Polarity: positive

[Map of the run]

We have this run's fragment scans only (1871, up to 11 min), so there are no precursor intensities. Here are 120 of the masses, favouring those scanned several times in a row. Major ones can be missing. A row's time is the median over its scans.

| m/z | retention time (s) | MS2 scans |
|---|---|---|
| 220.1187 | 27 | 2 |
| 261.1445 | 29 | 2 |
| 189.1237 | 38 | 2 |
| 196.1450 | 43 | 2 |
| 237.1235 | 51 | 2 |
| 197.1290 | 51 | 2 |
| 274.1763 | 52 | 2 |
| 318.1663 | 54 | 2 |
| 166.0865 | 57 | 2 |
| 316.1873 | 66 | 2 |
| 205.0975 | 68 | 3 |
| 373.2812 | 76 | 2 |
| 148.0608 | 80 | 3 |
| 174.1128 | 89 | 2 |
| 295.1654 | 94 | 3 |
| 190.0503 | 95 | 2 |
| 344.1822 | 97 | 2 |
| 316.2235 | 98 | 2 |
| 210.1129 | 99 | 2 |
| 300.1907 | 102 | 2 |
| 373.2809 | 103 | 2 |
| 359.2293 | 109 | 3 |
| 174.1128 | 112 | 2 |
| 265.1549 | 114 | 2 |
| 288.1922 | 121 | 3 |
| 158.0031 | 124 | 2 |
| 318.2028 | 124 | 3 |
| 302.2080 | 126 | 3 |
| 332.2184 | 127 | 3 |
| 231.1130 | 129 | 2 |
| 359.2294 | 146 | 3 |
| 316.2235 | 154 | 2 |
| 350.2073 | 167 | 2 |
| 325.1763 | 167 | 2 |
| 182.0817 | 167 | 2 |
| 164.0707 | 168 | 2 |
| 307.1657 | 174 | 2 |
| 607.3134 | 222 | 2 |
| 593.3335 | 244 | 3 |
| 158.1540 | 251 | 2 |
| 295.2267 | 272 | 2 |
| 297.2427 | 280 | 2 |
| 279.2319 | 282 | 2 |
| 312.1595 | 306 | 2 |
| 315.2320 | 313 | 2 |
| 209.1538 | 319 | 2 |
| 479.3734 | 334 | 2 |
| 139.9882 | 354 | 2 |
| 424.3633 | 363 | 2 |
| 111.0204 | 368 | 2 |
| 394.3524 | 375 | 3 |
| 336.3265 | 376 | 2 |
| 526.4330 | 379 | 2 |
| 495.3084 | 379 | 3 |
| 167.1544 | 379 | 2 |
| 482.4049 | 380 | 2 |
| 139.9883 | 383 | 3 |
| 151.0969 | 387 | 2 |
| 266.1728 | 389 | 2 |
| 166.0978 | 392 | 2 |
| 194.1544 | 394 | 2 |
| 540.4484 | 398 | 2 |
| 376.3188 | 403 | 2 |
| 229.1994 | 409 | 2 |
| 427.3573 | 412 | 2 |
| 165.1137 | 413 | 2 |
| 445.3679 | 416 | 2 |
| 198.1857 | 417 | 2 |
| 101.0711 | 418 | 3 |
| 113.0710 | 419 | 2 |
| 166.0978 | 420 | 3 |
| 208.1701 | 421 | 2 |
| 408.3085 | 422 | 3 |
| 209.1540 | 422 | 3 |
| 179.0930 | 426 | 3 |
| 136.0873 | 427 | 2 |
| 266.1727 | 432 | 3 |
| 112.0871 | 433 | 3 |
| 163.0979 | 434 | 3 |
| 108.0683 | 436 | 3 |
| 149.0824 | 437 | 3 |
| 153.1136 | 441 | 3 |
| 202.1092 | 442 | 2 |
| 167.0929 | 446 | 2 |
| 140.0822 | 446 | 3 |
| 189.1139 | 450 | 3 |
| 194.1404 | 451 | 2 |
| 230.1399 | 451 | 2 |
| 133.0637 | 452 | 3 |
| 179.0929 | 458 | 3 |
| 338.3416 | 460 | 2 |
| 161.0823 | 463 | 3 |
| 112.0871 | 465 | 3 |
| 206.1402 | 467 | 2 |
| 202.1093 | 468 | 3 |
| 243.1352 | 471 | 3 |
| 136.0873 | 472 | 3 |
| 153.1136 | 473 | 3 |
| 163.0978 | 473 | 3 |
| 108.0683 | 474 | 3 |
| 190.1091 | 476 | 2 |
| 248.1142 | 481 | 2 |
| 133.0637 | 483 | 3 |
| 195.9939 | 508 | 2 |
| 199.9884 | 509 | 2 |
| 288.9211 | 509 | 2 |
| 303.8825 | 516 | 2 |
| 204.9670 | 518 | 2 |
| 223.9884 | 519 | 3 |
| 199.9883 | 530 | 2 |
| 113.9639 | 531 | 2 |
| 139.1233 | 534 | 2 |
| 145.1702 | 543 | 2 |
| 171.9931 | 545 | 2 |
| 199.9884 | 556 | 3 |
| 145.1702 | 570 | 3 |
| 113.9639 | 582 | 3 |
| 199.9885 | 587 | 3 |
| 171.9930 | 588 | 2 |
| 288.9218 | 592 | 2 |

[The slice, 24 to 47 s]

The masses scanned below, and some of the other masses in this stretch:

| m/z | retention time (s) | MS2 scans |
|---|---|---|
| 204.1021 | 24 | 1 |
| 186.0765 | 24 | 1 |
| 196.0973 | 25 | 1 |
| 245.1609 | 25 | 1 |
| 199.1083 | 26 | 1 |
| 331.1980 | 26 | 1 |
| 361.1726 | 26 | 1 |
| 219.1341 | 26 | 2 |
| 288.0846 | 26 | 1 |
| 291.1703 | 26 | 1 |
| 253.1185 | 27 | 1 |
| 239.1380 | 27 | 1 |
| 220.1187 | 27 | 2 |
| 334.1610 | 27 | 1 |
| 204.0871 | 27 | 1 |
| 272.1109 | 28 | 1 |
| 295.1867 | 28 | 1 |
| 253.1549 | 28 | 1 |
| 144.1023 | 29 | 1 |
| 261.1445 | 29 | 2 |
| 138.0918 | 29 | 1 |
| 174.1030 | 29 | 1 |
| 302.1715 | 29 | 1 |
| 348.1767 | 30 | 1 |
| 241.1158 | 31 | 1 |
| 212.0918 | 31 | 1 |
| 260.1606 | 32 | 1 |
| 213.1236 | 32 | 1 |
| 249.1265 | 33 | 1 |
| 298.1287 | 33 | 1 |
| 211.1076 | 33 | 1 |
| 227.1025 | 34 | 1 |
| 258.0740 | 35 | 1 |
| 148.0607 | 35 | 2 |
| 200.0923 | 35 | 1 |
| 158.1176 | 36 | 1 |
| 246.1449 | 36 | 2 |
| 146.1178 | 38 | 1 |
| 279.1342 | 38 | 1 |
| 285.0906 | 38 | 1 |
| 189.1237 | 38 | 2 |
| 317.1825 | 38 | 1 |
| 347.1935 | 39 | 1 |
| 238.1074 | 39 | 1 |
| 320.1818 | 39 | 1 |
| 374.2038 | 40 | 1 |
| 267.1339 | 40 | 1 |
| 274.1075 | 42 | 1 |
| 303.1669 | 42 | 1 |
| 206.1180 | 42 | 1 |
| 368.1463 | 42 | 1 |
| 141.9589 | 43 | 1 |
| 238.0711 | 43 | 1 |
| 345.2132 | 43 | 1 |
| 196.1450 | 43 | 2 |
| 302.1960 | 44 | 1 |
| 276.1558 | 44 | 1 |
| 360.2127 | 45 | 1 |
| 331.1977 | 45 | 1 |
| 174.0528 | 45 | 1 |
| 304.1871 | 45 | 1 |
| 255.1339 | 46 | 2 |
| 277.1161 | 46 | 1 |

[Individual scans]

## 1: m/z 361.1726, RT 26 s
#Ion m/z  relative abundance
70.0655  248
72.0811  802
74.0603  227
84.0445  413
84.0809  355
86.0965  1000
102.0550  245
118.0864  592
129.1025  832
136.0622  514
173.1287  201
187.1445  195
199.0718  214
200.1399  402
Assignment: Ion C14H25N4O7+, likely [M+H]+ of C14H24N4O7; structure open.
Annotated peaks: 200.1399: C9H18N3O2+; 199.0718: C8H11N2O4+; 187.1445: C9H19N2O2+; 173.1287: C8H17N2O2+; 129.1025: C6H13N2O+; 118.0864: C5H12NO2+; 102.0550: C4H8NO2+; 86.0965: C5H12N+; 84.0809: C5H10N+; 84.0445: C4H6NO+; 74.0603: C3H8NO+; 72.0811: C4H10N+; 70.0655: C4H8N+

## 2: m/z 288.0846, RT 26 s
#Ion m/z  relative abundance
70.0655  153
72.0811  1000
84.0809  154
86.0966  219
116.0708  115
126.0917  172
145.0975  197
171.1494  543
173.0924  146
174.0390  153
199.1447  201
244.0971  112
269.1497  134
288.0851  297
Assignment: Ion formula probably C13H15NNaO5+. The call may need more than this one scan.
Annotated peaks: 288.0851: C13H15NNaO5+ (precursor); 126.0917: C7H12NO+; 116.0708: C5H10NO2+; 86.0966: C5H12N+; 84.0809: C5H10N+; 72.0811: C4H10N+; 70.0655: C4H8N+

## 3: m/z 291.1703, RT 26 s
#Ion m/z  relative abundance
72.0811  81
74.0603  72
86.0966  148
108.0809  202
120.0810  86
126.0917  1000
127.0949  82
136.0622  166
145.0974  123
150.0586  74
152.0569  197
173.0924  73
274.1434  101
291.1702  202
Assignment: Ion C16H23N2O3+, likely [M+H]+ of C16H22N2O3; structure open.
Annotated peaks: 291.1702: C16H23N2O3+ (precursor); 274.1434: C16H20NO3+ (loss of NH3); 173.0924: C7H13N2O3+; 145.0974: C6H13N2O2+; 126.0917: C7H12NO+; 120.0810: C8H10N+; 108.0809: C7H10N+; 86.0966: C5H12N+; 74.0603: C3H8NO+; 72.0811: C4H10N+

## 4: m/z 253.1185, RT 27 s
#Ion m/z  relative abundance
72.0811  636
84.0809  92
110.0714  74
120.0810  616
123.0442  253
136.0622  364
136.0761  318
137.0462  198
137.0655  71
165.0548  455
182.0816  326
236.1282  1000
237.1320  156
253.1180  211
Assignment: Ion C12H17N2O4+, likely [M+H]+ of C12H16N2O4; structure open.
Possible structures for C12H16N2O4 [M+H]+ (probability): CC(N)C(=O)NC(Cc1ccc(O)cc1)C(=O)O (48%); CNCC(=O)NC(Cc1ccc(O)cc1)C(=O)O (8%); H-Beta-Ala-Tyr-OH, NCCC(=O)NC(Cc1ccc(O)cc1)C(=O)O (5%); not listed (39%)
Annotated peaks: 253.1180: C12H17N2O4+ (precursor); 182.0816: C9H12NO3+ (loss of C3H5NO); 165.0548: C9H9O3+ (loss of C3H8N2O); 136.0761: C8H10NO+; 123.0442: C7H7O2+; 120.0810: C8H10N+; 84.0809: C5H10N+; 72.0811: C4H10N+

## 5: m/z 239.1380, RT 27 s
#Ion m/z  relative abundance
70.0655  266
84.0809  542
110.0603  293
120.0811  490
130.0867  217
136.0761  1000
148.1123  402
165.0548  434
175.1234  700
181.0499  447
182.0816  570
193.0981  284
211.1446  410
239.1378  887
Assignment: Low-mass fragments fit 148.1123 C10H14N+, 136.0761 C8H10NO+, 130.0867 C6H12NO2+, 120.0811 C8H10N+, 110.0603 C6H8NO+, 84.0809 C5H10N+, 70.0655 C4H8N+. Possible markers: 136.0761 (tyrosine immonium), 120.0811 (phenylalanine immonium), 84.0809 (lysine or pipecolate immonium). No confident formula. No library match.

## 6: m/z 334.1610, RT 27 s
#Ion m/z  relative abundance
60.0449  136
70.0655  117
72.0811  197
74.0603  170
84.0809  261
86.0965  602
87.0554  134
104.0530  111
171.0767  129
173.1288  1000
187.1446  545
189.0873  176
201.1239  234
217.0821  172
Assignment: Ion C13H24N3O7+, likely [M+H]+ of C13H23N3O7; structure open.
Annotated peaks: 217.0821: C8H13N2O5+; 201.1239: C9H17N2O3+; 189.0873: C7H13N2O4+; 187.1446: C9H19N2O2+; 173.1288: C8H17N2O2+; 171.0767: C7H11N2O3+; 87.0554: C3H7N2O+; 86.0965: C5H12N+; 84.0809: C5H10N+; 74.0603: C3H8NO+; 72.0811: C4H10N+; 70.0655: C4H8N+; 60.0449: C2H6NO+

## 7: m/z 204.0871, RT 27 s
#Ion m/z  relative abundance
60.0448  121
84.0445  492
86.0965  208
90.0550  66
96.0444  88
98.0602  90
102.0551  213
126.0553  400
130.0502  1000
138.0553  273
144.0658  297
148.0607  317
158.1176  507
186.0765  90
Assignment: Tentatively 2-(propanoylamino)pentanedioic acid, CCC(=O)NC(CCC(=O)O)C(=O)O or a related isomer (C8H13NO5, [M+H]+). Class: Carboxylic acids and derivatives.
Possible structures for C8H13NO5 [M+H]+ (probability): 2-(propanoylamino)pentanedioic acid, CCC(=O)NC(CCC(=O)O)C(=O)O (42%); not listed (58%)
Annotated peaks: 186.0765: C8H12NO4+ (loss of H2O); 148.0607: C5H10NO4+ (loss of C3H4O); 144.0658: C6H10NO3+ (loss of C2H4O2); 138.0553: C7H8NO2+; 130.0502: C5H8NO3+ (loss of C3H6O2); 126.0553: C6H8NO2+ (loss of C2H6O3); 102.0551: C4H8NO2+; 98.0602: C5H8NO+; 96.0444: C5H6NO+; 90.0550: C3H8NO2+; 86.0965: C5H12N+; 84.0445: C4H6NO+; 60.0448: C2H6NO+

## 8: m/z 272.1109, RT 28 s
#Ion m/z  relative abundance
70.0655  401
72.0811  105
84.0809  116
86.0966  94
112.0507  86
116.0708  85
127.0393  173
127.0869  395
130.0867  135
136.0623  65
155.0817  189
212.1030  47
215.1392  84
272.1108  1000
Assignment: Ion formula probably C10H19NNaO6+. Another ion of the same compound would help confirm this.
Annotated peaks: 272.1108: C10H19NNaO6+ (precursor); 130.0867: C6H12NO2+; 127.0393: C6H7O3+; 116.0708: C5H10NO2+; 86.0966: C5H12N+; 84.0809: C5H10N+; 72.0811: C4H10N+; 70.0655: C4H8N+

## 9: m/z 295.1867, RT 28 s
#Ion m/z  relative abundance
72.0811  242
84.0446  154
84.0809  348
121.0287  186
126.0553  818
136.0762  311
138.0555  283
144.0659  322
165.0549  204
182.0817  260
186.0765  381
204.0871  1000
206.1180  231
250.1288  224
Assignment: Ion C12H27N2O6+, likely [M+NH4]+ of C12H23NO6; structure open. Class: Organooxygen compounds.
Possible structures for C12H23NO6 [M+NH4]+ (probability): CCC(C)OC1OC(CO)C(O)C(O)C1NC(C)=O (9%); CCCCOC1OC(CO)C(O)C(O)C1NC(C)=O (9%); tert-Butyl 2-acetamido-2-deoxy-b-glucopyranoside, CC(=O)NC1C(OC(C)(C)C)OC(CO)C(O)C1O (9%); not listed (73%)
Annotated peaks: 250.1288: C10H20NO6+ (loss of C2H7N); 206.1180: C12H16NO2+; 182.0817: C9H12NO3+; 144.0659: C6H10NO3+; 138.0555: C7H8NO2+; 136.0762: C8H10NO+; 126.0553: C6H8NO2+; 121.0287: C7H5O2+; 84.0809: C5H10N+; 84.0446: C4H6NO+; 72.0811: C4H10N+

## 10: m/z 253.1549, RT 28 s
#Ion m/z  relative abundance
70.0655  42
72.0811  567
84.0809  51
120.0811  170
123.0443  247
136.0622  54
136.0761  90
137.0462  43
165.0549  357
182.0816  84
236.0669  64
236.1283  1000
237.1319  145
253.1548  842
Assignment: Likely N-(4-aminobutyl)-3-(3,4-dihydroxyphenyl)propanimidic acid, NCCCCNC(=O)CCc1ccc(O)c(O)c1 (C13H20N2O3, [M+H]+). Class: Phenols.
Possible structures for C13H20N2O3 [M+H]+ (probability): N-(4-aminobutyl)-3-(3,4-dihydroxyphenyl)propanimidic acid, NCCCCNC(=O)CCc1ccc(O)c(O)c1 (73%); not listed (27%)
Annotated peaks: 253.1548: C13H21N2O3+ (precursor); 236.1283: C13H18NO3+ (loss of NH3); 182.0816: C9H12NO3+ (piece *NC(=O)CCc1ccc(O)c(O)c1); 165.0549: C9H9O3+ (piece *C(=O)CCc1ccc(O)c(O)c1); 136.0761: C8H10NO+; 123.0443: C7H7O2+ (piece *Cc1ccc(O)c(O)c1); 120.0811: C8H10N+; 84.0809: C5H10N+; 72.0811: C4H10N+ (piece *CCCCN); 70.0655: C4H8N+

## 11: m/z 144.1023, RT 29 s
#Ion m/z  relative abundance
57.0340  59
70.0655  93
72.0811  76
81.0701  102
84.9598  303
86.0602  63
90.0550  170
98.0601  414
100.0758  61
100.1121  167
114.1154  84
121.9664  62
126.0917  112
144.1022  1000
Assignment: Ion formula probably C7H14NO2+.
Annotated peaks: 144.1022: C7H14NO2+ (precursor); 126.0917: C7H12NO+ (loss of H2O); 100.1121: C6H14N+ (loss of CO2); 100.0758: C5H10NO+ (loss of C2H4O); 98.0601: C5H8NO+ (loss of C2H6O); 90.0550: C3H8NO2+ (loss of C4H6); 86.0602: C4H8NO+ (loss of C3H6O); 81.0701: C6H9+ (loss of CH5NO2); 72.0811: C4H10N+ (loss of C3H4O2); 70.0655: C4H8N+ (loss of C3H6O2); 57.0340: C3H5O+ (loss of C4H9NO)

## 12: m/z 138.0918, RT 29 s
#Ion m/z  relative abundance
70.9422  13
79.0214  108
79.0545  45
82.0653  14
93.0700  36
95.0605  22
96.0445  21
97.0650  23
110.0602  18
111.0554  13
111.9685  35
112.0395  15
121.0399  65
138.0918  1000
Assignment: Ion formula probably C8H12NO+. This scan alone may not settle the call.

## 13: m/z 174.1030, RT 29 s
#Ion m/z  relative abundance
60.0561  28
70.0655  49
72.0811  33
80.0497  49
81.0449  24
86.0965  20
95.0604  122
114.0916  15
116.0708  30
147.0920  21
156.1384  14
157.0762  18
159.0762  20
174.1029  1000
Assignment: Ion C10H12N3+, likely [M+H]+ of C10H11N3; structure open.
Annotated peaks: 174.1029: C10H12N3+ (precursor); 157.0762: C10H9N2+ (loss of NH3); 147.0920: C9H11N2+ (loss of HCN); 95.0604: C5H7N2+ (loss of C5H5N); 81.0449: C4H5N2+ (loss of C6H7N); 80.0497: C5H6N+ (loss of C5H6N2); 70.0655: C4H8N+

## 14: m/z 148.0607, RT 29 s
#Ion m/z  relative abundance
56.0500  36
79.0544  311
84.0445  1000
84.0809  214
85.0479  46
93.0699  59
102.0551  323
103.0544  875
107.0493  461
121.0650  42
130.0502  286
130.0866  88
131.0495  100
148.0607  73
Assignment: Composition C5H10NO4+; not identified further. Possibly formed in the source.

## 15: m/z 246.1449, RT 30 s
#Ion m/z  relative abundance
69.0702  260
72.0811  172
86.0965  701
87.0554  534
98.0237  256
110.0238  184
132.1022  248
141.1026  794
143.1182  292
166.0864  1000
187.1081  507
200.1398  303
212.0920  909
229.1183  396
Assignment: Ion C10H20N3O4+, likely [M+H]+ of C10H19N3O4; structure open. Class: Carboxylic acids and derivatives.
Possible structures for C10H19N3O4 [M+H]+ (probability): Asparaginyl-Isoleucine, CCC(C)C(NC(=O)C(N)CC(N)=O)C(=O)O (18%); Asn-Leu, CC(C)CC(NC(=O)C(N)CC(N)=O)C(=O)O (4%); not listed (78%)
Annotated peaks: 229.1183: C10H17N2O4+ (loss of NH3); 200.1398: C9H18N3O2+ (loss of CH2O2); 187.1081: C8H15N2O3+ (loss of C2H5NO); 166.0864: C9H12NO2+; 143.1182: C7H15N2O+; 141.1026: C7H13N2O+; 132.1022: C6H14NO2+; 110.0238: C5H4NO2+; 98.0237: C4H4NO2+; 87.0554: C3H7N2O+; 86.0965: C5H12N+; 72.0811: C4H10N+; 69.0702: C5H9+

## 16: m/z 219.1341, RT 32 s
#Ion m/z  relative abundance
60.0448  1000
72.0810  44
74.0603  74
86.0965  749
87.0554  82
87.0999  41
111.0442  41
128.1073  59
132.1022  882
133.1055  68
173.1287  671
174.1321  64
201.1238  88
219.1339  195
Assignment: Putatively Serylleucine (C9H18N2O4, [M+H]+): CC(C)CC(NC(=O)C(N)CO)C(=O)O Could also be Ser-Ile (CCC(C)C(NC(=O)C(N)CO)C(=O)O). Belongs to Organic acids and derivatives / Carboxylic acids and derivatives.
Annotated peaks: 219.1339: C9H19N2O4+ (precursor); 201.1238: C9H17N2O3+ (loss of H2O); 173.1287: C8H17N2O2+ (loss of CH2O2); 132.1022: C6H14NO2+ (loss of C3H5NO2); 128.1073: C7H14NO+ (loss of C2H5NO3); 87.0554: C3H7N2O+; 86.0965: C5H12N+; 74.0603: C3H8NO+; 72.0810: C4H10N+; 60.0448: C2H6NO+

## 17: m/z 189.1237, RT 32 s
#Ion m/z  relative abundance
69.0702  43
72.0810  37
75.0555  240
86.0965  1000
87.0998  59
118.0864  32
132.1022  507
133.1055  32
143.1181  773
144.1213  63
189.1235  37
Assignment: Ion C8H17N2O3+, likely [M+H]+ of C8H16N2O3; structure open. Class: Carboxylic acids and derivatives.
Possible structures for C8H16N2O3 [M+H]+ (probability): Gly-Ile, CCC(C)C(NC(=O)CN)C(=O)O (15%); Gly-Leu, CC(C)CC(NC(=O)CN)C(=O)O (12%); not listed (73%)
Annotated peaks: 189.1235: C8H17N2O3+ (precursor); 143.1181: C7H15N2O+ (loss of CH2O2); 132.1022: C6H14NO2+ (loss of C2H3NO); 86.0965: C5H12N+; 75.0555: C2H7N2O+; 69.0702: C5H9+

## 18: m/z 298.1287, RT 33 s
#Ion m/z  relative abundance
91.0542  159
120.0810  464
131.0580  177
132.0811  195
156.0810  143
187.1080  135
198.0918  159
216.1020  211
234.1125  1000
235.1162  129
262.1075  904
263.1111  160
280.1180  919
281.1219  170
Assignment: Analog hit: a known compound | O=CC(NC(Cc1ccccc1)C(=O)O)C(O)C(O)C(O)CO | [M+H]+ | delta -30.0106 | -CH2O. Formula C14H19NO6, [M+H]+. The scaffold is a hypothesis.
Annotated peaks: 280.1180: C14H18NO5+ (loss of H2O); 262.1075: C14H16NO4+ (loss of 2 H2O); 234.1125: C13H16NO3+ (loss of CH2O2 + H2O); 216.1020: C13H14NO2+; 198.0918: C13H12NO+; 156.0810: C11H10N+; 132.0811: C9H10N+; 120.0810: C8H10N+; 91.0542: C7H7+

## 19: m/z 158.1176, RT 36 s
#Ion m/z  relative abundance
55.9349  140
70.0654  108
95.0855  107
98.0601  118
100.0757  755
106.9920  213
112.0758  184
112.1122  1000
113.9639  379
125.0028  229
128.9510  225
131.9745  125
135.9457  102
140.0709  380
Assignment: Ion C8H16NO2+, likely [M+H]+ of C8H15NO2; structure open.
Possible structures for C8H15NO2 [M+H]+ (probability): 2-aminooct-5-enoic acid, CCC=CCCC(N)C(=O)O (47%); not listed (53%)
Annotated peaks: 112.1122: C7H14N+ (loss of CH2O2); 112.0758: C6H10NO+ (loss of C2H6O); 100.0757: C5H10NO+ (loss of C3H6O); 98.0601: C5H8NO+ (loss of C3H8O); 95.0855: C7H11+ (loss of CH5NO2); 70.0654: C4H8N+ (loss of C4H8O2)

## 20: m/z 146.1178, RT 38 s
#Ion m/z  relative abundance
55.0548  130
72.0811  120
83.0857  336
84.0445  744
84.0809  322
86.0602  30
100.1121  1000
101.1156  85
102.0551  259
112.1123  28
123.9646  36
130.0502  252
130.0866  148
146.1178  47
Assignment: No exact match. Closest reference: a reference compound, CC(O)CNC(C)C(=O)O ([M+H]+ 148.0968), shifted by -1.9793 (+CH2 -O). Likely C7H15NO2, observed as [M+H]+. The formula is firmer than the structure.
Annotated peaks: 146.1178: C7H16NO2+ (precursor); 130.0866: C6H12NO2+ (loss of CH4); 102.0551: C4H8NO2+ (loss of C3H8); 100.1121: C6H14N+ (loss of CH2O2); 84.0809: C5H10N+ (loss of C2H6O2); 84.0445: C4H6NO+; 72.0811: C4H10N+ (loss of C3H6O2)

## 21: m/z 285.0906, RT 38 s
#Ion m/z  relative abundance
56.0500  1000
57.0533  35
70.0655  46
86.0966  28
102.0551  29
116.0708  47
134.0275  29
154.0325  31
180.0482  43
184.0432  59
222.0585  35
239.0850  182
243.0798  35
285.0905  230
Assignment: Ion C12H17N2O4S+, likely [M+H]+ of C12H16N2O4S; structure open. Class: Carboxylic acids and derivatives.
Possible structures for C12H16N2O4S [M+H]+ (probability): CC(=O)Nc1ccc(O)c(SCCC(N)C(=O)O)c1 (in silico) (22%); not listed (78%)
Annotated peaks: 285.0905: C12H17N2O4S+ (precursor); 239.0850: C11H15N2O2S+ (loss of CH2O2); 184.0432: C8H10NO2S+; 180.0482: C9H10NOS+; 116.0708: C5H10NO2+; 70.0655: C4H8N+; 56.0500: C3H6N+

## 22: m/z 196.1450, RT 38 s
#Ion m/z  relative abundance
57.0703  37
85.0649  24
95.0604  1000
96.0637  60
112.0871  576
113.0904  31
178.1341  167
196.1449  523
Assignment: Ion C10H18N3O+, likely [M+H]+ of C10H17N3O; structure open. Class: Fatty Acyls.
Annotated peaks: 196.1449: C10H18N3O+ (precursor); 178.1341: C10H16N3+ (loss of H2O); 112.0871: C5H10N3+ (loss of C5H8O); 95.0604: C5H7N2+

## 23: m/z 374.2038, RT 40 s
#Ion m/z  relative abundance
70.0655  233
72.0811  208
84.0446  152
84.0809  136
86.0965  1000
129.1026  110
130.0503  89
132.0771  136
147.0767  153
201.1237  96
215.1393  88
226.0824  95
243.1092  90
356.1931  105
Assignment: Ion C15H28N5O6+, likely [M+H]+ of C15H27N5O6; structure open. Class: Polypeptides.
Annotated peaks: 356.1931: C15H26N5O5+ (loss of H2O); 243.1092: C9H15N4O4+; 226.0824: C9H12N3O4+; 215.1393: C10H19N2O3+; 201.1237: C9H17N2O3+; 147.0767: C5H11N2O3+; 132.0771: C4H10N3O2+; 130.0503: C5H8NO3+; 129.1026: C6H13N2O+; 86.0965: C5H12N+; 84.0809: C5H10N+; 84.0446: C4H6NO+; 72.0811: C4H10N+; 70.0655: C4H8N+

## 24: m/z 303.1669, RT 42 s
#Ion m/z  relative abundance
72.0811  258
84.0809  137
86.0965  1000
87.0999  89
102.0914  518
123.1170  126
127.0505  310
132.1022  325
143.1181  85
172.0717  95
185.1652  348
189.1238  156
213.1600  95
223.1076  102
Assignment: Ion C12H23N4O5+, likely [M+H]+ of C12H22N4O5; structure open.
Possible structures for C12H22N4O5 [M+H]+ (probability): Asn-Gly-Ile, CCC(C)C(NC(=O)CNC(=O)C(N)CC(N)=O)C(=O)O (11%); Asn-Gly-Leu, CC(C)CC(NC(=O)CNC(=O)C(N)CC(N)=O)C(=O)O (6%); not listed (83%)
Annotated peaks: 223.1076: C11H15N2O3+; 213.1600: C11H21N2O2+ (loss of CH2N2O3); 189.1238: C8H17N2O3+; 185.1652: C10H21N2O+; 172.0717: C6H10N3O3+; 143.1181: C7H15N2O+; 132.1022: C6H14NO2+; 127.0505: C5H7N2O2+; 123.1170: C9H15+; 102.0914: C5H12NO+; 86.0965: C5H12N+; 84.0809: C5H10N+; 72.0811: C4H10N+

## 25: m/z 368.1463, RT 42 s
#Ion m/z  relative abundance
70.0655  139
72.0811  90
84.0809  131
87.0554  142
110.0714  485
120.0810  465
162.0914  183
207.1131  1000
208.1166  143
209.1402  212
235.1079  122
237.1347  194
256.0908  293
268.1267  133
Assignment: Likely Ser-Phe-Asp, NC(CO)C(=O)NC(Cc1ccccc1)C(=O)NC(CC(=O)O)C(=O)O or a close isomer (C16H21N3O7, [M+H]+). Class: Polypeptides.
Annotated peaks: 235.1079: C12H15N2O3+; 207.1131: C11H15N2O2+; 162.0914: C10H12NO+; 120.0810: C8H10N+; 110.0714: C5H8N3+; 87.0554: C3H7N2O+; 84.0809: C5H10N+; 72.0811: C4H10N+; 70.0655: C4H8N+

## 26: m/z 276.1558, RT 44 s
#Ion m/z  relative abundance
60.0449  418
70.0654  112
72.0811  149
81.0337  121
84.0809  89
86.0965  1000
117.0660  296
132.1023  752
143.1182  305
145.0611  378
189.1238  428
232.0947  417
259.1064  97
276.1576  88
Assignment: Ion C11H22N3O5+, likely [M+H]+ of C11H21N3O5; structure open. Class: Carboxylic acids and derivatives.
Possible structures for C11H21N3O5 [M+H]+ (probability): Ser-Gly-Leu, CC(C)CC(NC(=O)CNC(=O)C(N)CO)C(=O)O (45%); Ser-Gly-Ile, CCC(C)C(NC(=O)CNC(=O)C(N)CO)C(=O)O (5%); not listed (50%)
Annotated peaks: 276.1576: C11H22N3O5+ (precursor); 189.1238: C8H17N2O3+ (loss of C3H5NO2); 145.0611: C5H9N2O3+; 143.1182: C7H15N2O+; 132.1023: C6H14NO2+; 117.0660: C4H9N2O2+; 86.0965: C5H12N+; 84.0809: C5H10N+; 81.0337: C5H5O+; 72.0811: C4H10N+; 70.0654: C4H8N+; 60.0449: C2H6NO+

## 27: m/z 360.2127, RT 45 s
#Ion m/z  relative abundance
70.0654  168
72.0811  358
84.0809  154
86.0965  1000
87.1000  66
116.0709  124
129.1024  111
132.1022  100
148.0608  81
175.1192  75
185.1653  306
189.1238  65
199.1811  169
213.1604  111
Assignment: Ion C16H30N3O6+, likely [M+H]+ of C16H29N3O6; structure open.
Possible structures for C16H29N3O6 [M+H]+ (probability): Leu-Val-Glu, CC(C)CC(N)C(=O)NC(C(=O)NC(CCC(=O)O)C(=O)O)C(C)C (8%); Val-Leu-Glu, CC(C)CC(NC(=O)C(N)C(C)C)C(=O)NC(CCC(=O)O)C(=O)O (6%); not listed (86%)
Annotated peaks: 213.1604: C11H21N2O2+; 199.1811: C11H23N2O+; 189.1238: C8H17N2O3+; 185.1653: C10H21N2O+; 148.0608: C5H10NO4+; 132.1022: C6H14NO2+; 129.1024: C6H13N2O+; 116.0709: C5H10NO2+; 86.0965: C5H12N+; 84.0809: C5H10N+; 72.0811: C4H10N+; 70.0654: C4H8N+

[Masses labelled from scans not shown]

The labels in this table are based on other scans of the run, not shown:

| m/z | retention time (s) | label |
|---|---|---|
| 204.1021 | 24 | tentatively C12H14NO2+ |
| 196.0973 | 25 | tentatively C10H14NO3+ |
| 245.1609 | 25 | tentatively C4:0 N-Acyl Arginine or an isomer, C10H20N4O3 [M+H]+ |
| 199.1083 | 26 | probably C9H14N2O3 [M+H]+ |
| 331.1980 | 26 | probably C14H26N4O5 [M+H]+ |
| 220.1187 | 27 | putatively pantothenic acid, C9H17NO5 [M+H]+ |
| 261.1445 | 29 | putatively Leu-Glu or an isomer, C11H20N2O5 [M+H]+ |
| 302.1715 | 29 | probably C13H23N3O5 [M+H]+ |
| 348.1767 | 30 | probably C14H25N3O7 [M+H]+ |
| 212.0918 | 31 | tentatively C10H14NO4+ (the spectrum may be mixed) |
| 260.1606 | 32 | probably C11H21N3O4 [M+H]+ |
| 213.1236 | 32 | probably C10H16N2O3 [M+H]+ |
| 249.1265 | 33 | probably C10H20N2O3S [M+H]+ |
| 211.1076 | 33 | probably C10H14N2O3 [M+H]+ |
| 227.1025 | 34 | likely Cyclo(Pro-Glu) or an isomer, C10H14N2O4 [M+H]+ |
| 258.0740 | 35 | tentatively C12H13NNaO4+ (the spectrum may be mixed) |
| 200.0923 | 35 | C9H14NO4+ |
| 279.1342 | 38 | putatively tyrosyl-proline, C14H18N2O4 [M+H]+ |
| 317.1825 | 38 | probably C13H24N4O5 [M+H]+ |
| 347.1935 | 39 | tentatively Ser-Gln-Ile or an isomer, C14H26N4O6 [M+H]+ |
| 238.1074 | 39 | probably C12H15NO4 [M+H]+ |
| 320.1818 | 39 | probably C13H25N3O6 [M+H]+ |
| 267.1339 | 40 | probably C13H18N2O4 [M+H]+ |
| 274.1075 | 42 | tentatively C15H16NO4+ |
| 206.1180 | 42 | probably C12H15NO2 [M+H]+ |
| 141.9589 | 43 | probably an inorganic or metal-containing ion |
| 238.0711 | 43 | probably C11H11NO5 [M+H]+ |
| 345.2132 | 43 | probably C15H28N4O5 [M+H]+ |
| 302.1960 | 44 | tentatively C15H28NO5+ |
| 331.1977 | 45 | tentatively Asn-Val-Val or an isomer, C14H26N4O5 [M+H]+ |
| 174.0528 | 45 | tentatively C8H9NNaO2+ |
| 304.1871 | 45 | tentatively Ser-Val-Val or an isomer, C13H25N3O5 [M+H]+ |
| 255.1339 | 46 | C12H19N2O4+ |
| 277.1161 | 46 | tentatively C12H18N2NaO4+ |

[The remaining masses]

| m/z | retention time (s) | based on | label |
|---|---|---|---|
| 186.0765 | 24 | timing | probably [M+H-H2O]+ of the molecule that gives 204.0871 (tentatively 2-(propanoylamino)pentanedioic acid or an isomer) |
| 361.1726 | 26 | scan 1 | probably C14H24N4O7 [M+H]+ |
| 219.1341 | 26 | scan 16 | putatively Serylleucine or an isomer, C9H18N2O4 [M+H]+ |
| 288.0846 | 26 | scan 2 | tentatively C13H15NNaO5+ |
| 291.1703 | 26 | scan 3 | probably C16H22N2O3 [M+H]+ |
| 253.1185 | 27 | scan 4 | probably C12H16N2O4 [M+H]+ |
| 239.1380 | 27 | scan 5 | no label |
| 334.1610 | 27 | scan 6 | probably C13H23N3O7 [M+H]+ |
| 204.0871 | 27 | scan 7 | tentatively 2-(propanoylamino)pentanedioic acid or an isomer, C8H13NO5 [M+H]+ |
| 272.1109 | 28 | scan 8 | tentatively C10H19NNaO6+ |
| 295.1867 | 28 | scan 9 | probably C12H23NO6 [M+NH4]+ |
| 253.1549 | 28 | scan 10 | likely N-(4-aminobutyl)-3-(3,4-dihydroxyphenyl)propanimidic acid, C13H20N2O3 [M+H]+ |
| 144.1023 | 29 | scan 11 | tentatively C7H14NO2+ |
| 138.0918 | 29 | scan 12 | tentatively C8H12NO+ |
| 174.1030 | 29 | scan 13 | probably C10H11N3 [M+H]+ |
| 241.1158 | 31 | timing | probably [M+Na]+ of the molecule that gives 219.1341 (putatively Serylleucine or an isomer) |
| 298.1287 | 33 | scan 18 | probably C14H19NO6 [M+H]+ |
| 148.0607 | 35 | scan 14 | probably C5H10NO4+ |
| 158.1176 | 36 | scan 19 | probably C8H15NO2 [M+H]+ |
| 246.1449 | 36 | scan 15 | probably C10H19N3O4 [M+H]+ |
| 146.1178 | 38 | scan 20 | probably C7H15NO2 [M+H]+ |
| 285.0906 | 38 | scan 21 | probably C12H16N2O4S [M+H]+ |
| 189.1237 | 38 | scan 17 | probably C8H16N2O3 [M+H]+ |
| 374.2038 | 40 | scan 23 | probably C15H27N5O6 [M+H]+ |
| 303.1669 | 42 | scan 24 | probably C12H22N4O5 [M+H]+ |
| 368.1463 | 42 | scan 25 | likely Ser-Phe-Asp or an isomer, C16H21N3O7 [M+H]+ |
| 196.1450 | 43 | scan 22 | probably C10H17N3O [M+H]+ |
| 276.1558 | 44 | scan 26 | probably C11H21N3O5 [M+H]+ |
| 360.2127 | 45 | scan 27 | probably C16H29N3O6 [M+H]+ |

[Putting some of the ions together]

- At 26 s, 2 masses probably come from one molecule, putatively Serylleucine or an isomer (C9H18N2O4): 219.1341 [M+H]+ and 241.1158 [M+Na]+.
- At 27 s, 2 masses probably come from one molecule, tentatively 2-(propanoylamino)pentanedioic acid or an isomer (C8H13NO5): 204.0871 [M+H]+ and 186.0765 [M+H-H2O]+.